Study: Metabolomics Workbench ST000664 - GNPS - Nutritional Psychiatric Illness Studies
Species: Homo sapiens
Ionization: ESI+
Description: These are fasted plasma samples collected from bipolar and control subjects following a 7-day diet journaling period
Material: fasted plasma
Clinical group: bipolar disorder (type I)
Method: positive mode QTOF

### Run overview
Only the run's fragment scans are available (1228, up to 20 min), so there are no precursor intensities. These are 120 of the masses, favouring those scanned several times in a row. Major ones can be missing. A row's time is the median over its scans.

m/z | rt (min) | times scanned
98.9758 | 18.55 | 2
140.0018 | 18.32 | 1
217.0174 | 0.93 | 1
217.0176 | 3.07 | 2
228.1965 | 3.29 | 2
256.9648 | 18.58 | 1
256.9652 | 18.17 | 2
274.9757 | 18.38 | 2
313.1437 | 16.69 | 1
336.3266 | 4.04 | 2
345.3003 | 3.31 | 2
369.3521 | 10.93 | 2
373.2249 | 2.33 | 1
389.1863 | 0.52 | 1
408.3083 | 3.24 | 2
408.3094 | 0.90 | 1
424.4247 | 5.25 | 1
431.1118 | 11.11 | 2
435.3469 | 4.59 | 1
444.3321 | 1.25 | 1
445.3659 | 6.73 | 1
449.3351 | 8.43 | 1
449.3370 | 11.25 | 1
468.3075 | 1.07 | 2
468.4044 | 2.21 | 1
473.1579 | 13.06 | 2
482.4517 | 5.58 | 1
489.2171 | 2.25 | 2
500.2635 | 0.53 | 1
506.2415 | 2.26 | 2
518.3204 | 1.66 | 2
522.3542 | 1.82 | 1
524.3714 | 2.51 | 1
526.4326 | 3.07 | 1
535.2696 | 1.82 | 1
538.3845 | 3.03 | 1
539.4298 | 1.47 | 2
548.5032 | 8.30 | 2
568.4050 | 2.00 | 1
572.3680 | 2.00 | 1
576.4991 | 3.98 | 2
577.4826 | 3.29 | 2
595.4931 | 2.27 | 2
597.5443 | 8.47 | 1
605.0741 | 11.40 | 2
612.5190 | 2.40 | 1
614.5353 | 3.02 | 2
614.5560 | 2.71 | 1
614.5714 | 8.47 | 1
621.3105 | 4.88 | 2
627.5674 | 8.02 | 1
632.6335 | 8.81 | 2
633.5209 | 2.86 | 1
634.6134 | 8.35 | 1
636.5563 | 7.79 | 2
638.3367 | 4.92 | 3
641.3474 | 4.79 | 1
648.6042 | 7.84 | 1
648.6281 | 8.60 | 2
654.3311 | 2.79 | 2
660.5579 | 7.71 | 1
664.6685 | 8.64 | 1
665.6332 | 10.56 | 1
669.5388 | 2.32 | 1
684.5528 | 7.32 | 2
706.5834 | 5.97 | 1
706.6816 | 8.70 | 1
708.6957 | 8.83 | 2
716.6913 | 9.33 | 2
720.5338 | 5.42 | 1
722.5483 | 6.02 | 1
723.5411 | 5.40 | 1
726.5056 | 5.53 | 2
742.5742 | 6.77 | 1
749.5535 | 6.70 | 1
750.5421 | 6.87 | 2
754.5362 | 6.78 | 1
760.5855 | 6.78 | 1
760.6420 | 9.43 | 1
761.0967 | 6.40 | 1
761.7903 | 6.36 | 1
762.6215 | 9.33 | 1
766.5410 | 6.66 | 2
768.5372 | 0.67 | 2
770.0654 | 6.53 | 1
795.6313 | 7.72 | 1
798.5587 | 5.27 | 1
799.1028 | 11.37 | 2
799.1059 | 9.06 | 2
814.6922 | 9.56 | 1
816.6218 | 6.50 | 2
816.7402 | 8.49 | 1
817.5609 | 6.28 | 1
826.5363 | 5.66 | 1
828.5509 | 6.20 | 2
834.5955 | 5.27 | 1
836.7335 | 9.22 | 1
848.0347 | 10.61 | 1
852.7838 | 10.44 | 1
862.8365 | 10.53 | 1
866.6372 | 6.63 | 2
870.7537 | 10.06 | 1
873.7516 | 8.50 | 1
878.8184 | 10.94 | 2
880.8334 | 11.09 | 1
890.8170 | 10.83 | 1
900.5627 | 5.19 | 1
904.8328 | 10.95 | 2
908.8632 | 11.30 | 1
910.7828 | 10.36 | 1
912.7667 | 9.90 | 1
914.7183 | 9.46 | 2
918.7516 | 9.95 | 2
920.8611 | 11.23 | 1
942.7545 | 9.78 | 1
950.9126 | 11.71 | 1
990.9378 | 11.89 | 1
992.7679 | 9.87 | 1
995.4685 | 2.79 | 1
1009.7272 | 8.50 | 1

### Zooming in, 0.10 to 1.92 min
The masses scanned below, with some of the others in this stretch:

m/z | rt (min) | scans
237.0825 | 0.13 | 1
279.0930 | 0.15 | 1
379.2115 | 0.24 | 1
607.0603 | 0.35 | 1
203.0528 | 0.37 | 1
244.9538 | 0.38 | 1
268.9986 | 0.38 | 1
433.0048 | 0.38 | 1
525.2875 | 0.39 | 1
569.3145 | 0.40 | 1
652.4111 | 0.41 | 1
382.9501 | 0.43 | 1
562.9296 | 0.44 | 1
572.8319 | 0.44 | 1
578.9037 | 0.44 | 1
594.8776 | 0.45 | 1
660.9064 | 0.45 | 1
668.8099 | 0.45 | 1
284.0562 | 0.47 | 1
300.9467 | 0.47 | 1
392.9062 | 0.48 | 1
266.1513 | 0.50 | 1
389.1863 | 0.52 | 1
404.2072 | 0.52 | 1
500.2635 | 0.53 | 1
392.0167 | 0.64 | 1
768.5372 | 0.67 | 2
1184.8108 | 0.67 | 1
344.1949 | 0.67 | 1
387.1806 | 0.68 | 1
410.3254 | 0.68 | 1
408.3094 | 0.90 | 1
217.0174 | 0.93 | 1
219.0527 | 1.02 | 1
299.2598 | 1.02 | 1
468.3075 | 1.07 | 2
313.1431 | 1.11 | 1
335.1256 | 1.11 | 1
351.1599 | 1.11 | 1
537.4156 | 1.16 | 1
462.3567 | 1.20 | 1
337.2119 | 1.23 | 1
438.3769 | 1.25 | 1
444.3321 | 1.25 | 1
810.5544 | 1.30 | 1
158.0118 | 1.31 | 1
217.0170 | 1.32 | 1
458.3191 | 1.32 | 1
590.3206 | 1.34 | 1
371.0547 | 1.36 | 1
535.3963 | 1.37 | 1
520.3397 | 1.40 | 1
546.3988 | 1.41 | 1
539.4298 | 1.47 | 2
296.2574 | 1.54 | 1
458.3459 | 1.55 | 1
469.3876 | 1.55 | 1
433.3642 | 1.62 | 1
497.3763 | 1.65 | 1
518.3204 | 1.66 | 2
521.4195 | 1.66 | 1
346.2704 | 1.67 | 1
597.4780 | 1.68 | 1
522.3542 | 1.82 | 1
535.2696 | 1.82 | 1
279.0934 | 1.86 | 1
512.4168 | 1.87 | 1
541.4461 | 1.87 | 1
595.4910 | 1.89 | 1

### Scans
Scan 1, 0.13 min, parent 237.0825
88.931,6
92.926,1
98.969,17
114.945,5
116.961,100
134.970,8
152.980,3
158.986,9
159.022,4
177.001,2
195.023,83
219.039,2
Likely inorganic or metal-containing ion. A better scan would help confirm this. (p = 0.91)

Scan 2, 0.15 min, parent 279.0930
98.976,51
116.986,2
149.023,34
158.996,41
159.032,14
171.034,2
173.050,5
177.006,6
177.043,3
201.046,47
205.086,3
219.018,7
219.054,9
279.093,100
The ion is C18H16OP+.

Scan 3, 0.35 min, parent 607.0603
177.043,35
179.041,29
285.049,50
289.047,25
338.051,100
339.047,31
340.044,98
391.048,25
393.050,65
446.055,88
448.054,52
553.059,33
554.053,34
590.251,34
Likely inorganic or metal-containing ion. A better scan would help confirm this. (p = 0.78)

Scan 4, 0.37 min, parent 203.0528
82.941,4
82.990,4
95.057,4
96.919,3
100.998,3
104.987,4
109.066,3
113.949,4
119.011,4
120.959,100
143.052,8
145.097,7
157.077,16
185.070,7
Ion formula probably C7H8N4NaO2+. This ion alone may not settle the call.

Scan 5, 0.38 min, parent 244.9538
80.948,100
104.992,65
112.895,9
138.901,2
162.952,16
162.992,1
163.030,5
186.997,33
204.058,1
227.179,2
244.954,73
Likely salt cluster ion: C4H6O4ClNa4+. (p = 0.95)

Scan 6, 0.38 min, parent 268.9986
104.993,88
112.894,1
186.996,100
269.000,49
Likely salt cluster ion: C6H9O6Na4+. (p = 0.97)

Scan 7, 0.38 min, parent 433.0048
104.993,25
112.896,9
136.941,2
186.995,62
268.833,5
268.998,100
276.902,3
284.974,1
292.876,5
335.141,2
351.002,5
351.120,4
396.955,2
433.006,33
Likely salt cluster ion: C10H15O10Na6+. (p = 0.83)

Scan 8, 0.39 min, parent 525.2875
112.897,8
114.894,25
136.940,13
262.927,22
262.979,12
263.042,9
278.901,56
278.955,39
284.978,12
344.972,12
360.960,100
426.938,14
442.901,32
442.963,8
Ion formula probably C22H46NaO12+. This ion alone may not settle the call.

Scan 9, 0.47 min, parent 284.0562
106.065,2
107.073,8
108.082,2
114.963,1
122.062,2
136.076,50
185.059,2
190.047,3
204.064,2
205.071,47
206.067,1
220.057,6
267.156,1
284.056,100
[M+H]+ of C10H12F3NO3S; best candidate, uncertain: Cc1c(OCC(F)(F)F)ccnc1CS(C)(=O)=O. (p = 0.55).
Fragment ions:
  284.056 C10H13F3NO3S+ precursor
  205.071 C9H10F3NO+•
  190.047 C8H7F3NO+ (loss of C2H6O2S)
  136.076 C8H10NO+
  122.062 C4H9FNO2+
  107.073 C7H9N+•
Ranked candidates for C10H12F3NO3S [M+H]+:
  Cc1c(OCC(F)(F)F)ccnc1CS(C)(=O)=O: 55%
  Cc1c(OCC(F)(F)F)ccnc1CS(=O)CO: 8%
  other: 37%

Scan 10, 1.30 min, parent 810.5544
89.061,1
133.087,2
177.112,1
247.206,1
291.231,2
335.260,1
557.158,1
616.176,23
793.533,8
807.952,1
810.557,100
Likely formula C41H76O14 ([M+NH4]+, ion C41H80NO14+).

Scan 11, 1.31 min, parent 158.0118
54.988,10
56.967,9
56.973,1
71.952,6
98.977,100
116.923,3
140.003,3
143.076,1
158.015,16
Likely inorganic or metal-containing ion. (p = 0.80)

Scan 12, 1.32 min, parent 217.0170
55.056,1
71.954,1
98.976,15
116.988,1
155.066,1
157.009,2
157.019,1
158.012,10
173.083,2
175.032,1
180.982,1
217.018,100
Likely iron adduct ion: FeC10H11NO+. (p = 0.55)

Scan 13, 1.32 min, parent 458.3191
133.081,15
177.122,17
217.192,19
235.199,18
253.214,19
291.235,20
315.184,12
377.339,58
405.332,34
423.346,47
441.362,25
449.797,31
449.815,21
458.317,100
Not annotated.

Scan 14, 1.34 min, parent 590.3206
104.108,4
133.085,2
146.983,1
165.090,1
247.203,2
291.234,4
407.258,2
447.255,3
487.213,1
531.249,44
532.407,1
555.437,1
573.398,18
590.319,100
Probably LPC 22:6, C30H50NO7P, as [M+Na]+. (p = 0.73).
Fragment ions:
  590.319 C30H50NNaO7P+ precursor
  531.249 C27H41NaO7P+ (loss of C3H9N)
  447.255 C29H35O4+
  291.234 C19H31O2+
  247.203 C15H28NaO+
  104.108 C5H14NO+

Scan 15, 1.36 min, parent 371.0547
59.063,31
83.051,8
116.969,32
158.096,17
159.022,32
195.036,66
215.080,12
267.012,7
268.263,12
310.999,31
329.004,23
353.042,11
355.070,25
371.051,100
Likely metal adduct ion. A better scan would help confirm this. (p = 0.74)

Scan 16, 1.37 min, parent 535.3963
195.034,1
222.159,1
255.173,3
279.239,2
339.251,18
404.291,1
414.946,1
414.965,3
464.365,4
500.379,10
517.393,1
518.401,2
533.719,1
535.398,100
Likely formula C30H56O6 ([M+Na]+, ion C30H56NaO6+). This ion alone may not settle the call. (p = 0.76).
Fragment ions:
  535.398 C30H56NaO6+ precursor
  339.251 C18H36NaO4+

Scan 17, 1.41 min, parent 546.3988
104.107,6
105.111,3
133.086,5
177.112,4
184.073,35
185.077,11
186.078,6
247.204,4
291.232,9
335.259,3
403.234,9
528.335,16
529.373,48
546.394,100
Neutral losses: NH3 to 529.373. Small ions: 104.107 C5H14NO+.

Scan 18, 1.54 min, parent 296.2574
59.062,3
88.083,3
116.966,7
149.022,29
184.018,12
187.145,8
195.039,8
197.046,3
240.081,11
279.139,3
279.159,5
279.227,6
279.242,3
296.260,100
Ion formula probably C18H34NO2+. The call may need more than this one scan.

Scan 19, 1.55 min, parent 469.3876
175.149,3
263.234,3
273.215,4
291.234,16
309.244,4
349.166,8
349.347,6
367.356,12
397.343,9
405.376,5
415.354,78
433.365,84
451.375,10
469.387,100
No annotation.

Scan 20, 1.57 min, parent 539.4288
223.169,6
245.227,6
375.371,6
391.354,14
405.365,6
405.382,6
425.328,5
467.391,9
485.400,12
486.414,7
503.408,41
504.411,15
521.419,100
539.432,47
Ion formula probably C32H59O6+. (p = 0.66).
Fragment ions:
  539.432 C32H59O6+ precursor
  521.419 C32H57O5+ (loss of H2O)
  503.408 C32H55O4+ (loss of 2 H2O)
  485.400 C32H53O3+ (loss of 3 H2O)
  467.391 C32H51O2+
  425.328 C25H45O5+
  245.227 C18H29+
  223.169 C14H23O2+
Ranked candidates for C32H58O6 [M+H]+:
  13,20-dioxodotriacontanedioic acid, O=C(O)CCCCCCCCCCCC(=O)CCCCCCC(=O)CCCCCCCCCCCC(=O)O: 13%
  other: 87%

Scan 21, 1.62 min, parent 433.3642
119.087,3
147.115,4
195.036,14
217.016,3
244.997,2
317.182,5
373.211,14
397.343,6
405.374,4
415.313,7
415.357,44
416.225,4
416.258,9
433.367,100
Neutral losses: H2O to 415.357, 2 H2O to 397.343. Small ions: 119.087 C9H11+.

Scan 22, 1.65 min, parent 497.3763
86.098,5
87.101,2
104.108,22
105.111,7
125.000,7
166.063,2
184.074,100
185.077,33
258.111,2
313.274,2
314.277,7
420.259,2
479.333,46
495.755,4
Ion formula probably C25H55NO6P+. The selected precursor is its M+1 isotope peak. (p = 0.67)

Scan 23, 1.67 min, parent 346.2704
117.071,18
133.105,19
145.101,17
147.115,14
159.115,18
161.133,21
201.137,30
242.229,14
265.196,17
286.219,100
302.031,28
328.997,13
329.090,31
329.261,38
Small ions: 145.101 C11H13+, 117.071 C9H9+.

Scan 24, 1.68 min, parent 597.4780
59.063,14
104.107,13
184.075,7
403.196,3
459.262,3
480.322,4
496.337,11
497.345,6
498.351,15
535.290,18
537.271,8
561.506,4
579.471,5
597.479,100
Neutral losses: H2O to 579.471. Small ions: 104.107 C5H14NO+.

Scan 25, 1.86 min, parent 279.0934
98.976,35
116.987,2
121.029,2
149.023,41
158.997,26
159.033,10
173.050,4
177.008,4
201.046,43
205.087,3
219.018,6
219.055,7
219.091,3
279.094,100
[M+H]+ of C18H15OP: Triphenylphosphine oxide, O=P(c1ccccc1)(c1ccccc1)c1ccccc1, or an isomer much like it.

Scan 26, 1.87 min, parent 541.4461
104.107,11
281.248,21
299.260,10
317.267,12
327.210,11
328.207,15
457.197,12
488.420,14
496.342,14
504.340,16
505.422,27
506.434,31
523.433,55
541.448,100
Ion formula probably C32H61O6+. A better scan would help confirm this.

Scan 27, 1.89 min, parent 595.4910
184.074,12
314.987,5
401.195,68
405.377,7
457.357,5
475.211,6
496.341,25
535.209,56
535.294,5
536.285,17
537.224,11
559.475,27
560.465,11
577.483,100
Ion formula probably C36H67O6+.

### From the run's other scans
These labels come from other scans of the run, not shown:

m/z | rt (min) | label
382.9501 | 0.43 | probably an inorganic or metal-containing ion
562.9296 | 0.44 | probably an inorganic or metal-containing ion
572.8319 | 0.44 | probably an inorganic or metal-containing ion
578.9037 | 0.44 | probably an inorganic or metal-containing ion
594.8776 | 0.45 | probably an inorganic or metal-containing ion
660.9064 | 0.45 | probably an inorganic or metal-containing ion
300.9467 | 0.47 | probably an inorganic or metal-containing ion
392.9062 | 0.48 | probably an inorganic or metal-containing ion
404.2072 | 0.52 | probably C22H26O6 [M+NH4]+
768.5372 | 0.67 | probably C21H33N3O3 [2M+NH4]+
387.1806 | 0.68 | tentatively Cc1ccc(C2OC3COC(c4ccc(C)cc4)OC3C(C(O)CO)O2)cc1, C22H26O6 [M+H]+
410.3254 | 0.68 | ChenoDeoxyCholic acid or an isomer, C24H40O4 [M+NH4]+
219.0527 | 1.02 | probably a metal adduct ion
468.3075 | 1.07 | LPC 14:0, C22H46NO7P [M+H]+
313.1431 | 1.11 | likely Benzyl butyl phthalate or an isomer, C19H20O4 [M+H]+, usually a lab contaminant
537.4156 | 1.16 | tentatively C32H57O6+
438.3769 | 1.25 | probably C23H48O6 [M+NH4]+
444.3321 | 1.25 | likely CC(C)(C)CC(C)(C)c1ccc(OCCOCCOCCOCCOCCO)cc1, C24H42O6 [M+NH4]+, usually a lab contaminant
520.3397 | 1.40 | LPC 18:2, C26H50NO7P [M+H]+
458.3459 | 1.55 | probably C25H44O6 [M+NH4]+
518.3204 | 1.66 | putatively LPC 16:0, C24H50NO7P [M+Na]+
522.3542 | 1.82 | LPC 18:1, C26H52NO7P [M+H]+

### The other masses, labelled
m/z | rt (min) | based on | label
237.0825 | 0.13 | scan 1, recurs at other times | probably an inorganic or metal-containing ion (perhaps background, or a peak's tail)
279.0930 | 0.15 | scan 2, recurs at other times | probably C18H16OP+ (perhaps background, or a peak's tail)
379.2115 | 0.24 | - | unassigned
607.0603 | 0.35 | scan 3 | probably an inorganic or metal-containing ion
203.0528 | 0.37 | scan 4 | tentatively C7H8N4NaO2+
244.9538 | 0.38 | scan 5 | probably a salt cluster ion
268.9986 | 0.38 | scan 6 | probably a salt cluster ion
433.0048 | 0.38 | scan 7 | probably a salt cluster ion
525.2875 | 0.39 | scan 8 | tentatively C22H46NaO12+
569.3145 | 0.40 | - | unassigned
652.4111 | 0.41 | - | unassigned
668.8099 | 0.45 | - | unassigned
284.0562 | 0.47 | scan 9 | tentatively Cc1c(OCC(F)(F)F)ccnc1CS(C)(=O)=O, C10H12F3NO3S [M+H]+
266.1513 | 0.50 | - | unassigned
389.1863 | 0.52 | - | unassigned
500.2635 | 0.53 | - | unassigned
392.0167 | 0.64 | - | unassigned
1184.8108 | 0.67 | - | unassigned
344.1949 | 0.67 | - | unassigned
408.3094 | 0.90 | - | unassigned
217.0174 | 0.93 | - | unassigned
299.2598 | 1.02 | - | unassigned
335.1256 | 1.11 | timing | probably [M+Na]+ of the molecule that gives 313.1431 (likely Benzyl butyl phthalate or an isomer), usually a lab contaminant
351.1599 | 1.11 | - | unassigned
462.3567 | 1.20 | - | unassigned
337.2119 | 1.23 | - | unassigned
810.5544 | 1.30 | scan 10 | probably C41H76O14 [M+NH4]+
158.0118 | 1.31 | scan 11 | probably an inorganic or metal-containing ion
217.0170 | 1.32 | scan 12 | probably an iron adduct ion
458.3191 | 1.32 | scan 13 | unassigned
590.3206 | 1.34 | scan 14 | likely LPC 22:6, C30H50NO7P [M+Na]+
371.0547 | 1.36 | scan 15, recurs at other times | probably a metal adduct ion (perhaps background, or a peak's tail)
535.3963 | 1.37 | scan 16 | probably C30H56O6 [M+Na]+
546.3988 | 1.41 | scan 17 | unassigned
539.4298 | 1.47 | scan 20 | tentatively C32H59O6+
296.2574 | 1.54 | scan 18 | tentatively C18H34NO2+
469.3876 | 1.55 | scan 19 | unassigned
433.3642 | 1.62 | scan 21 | unassigned
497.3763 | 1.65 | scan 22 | perhaps an isotope peak of C25H55NO6P+
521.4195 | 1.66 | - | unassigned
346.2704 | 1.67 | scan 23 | unassigned
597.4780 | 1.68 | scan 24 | unassigned
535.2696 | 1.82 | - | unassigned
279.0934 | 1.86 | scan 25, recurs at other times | likely Triphenylphosphine oxide or an isomer, C18H15OP [M+H]+, usually a lab contaminant (perhaps background, or a peak's tail)
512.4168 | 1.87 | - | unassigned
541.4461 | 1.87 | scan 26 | tentatively C32H61O6+
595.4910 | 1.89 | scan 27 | tentatively C36H67O6+

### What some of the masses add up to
- At 1.11 min, 2 masses probably come from one molecule, likely Benzyl butyl phthalate or an isomer (C19H20O4), usually a lab contaminant: 313.1431 [M+H]+ and 335.1256 [M+Na]+.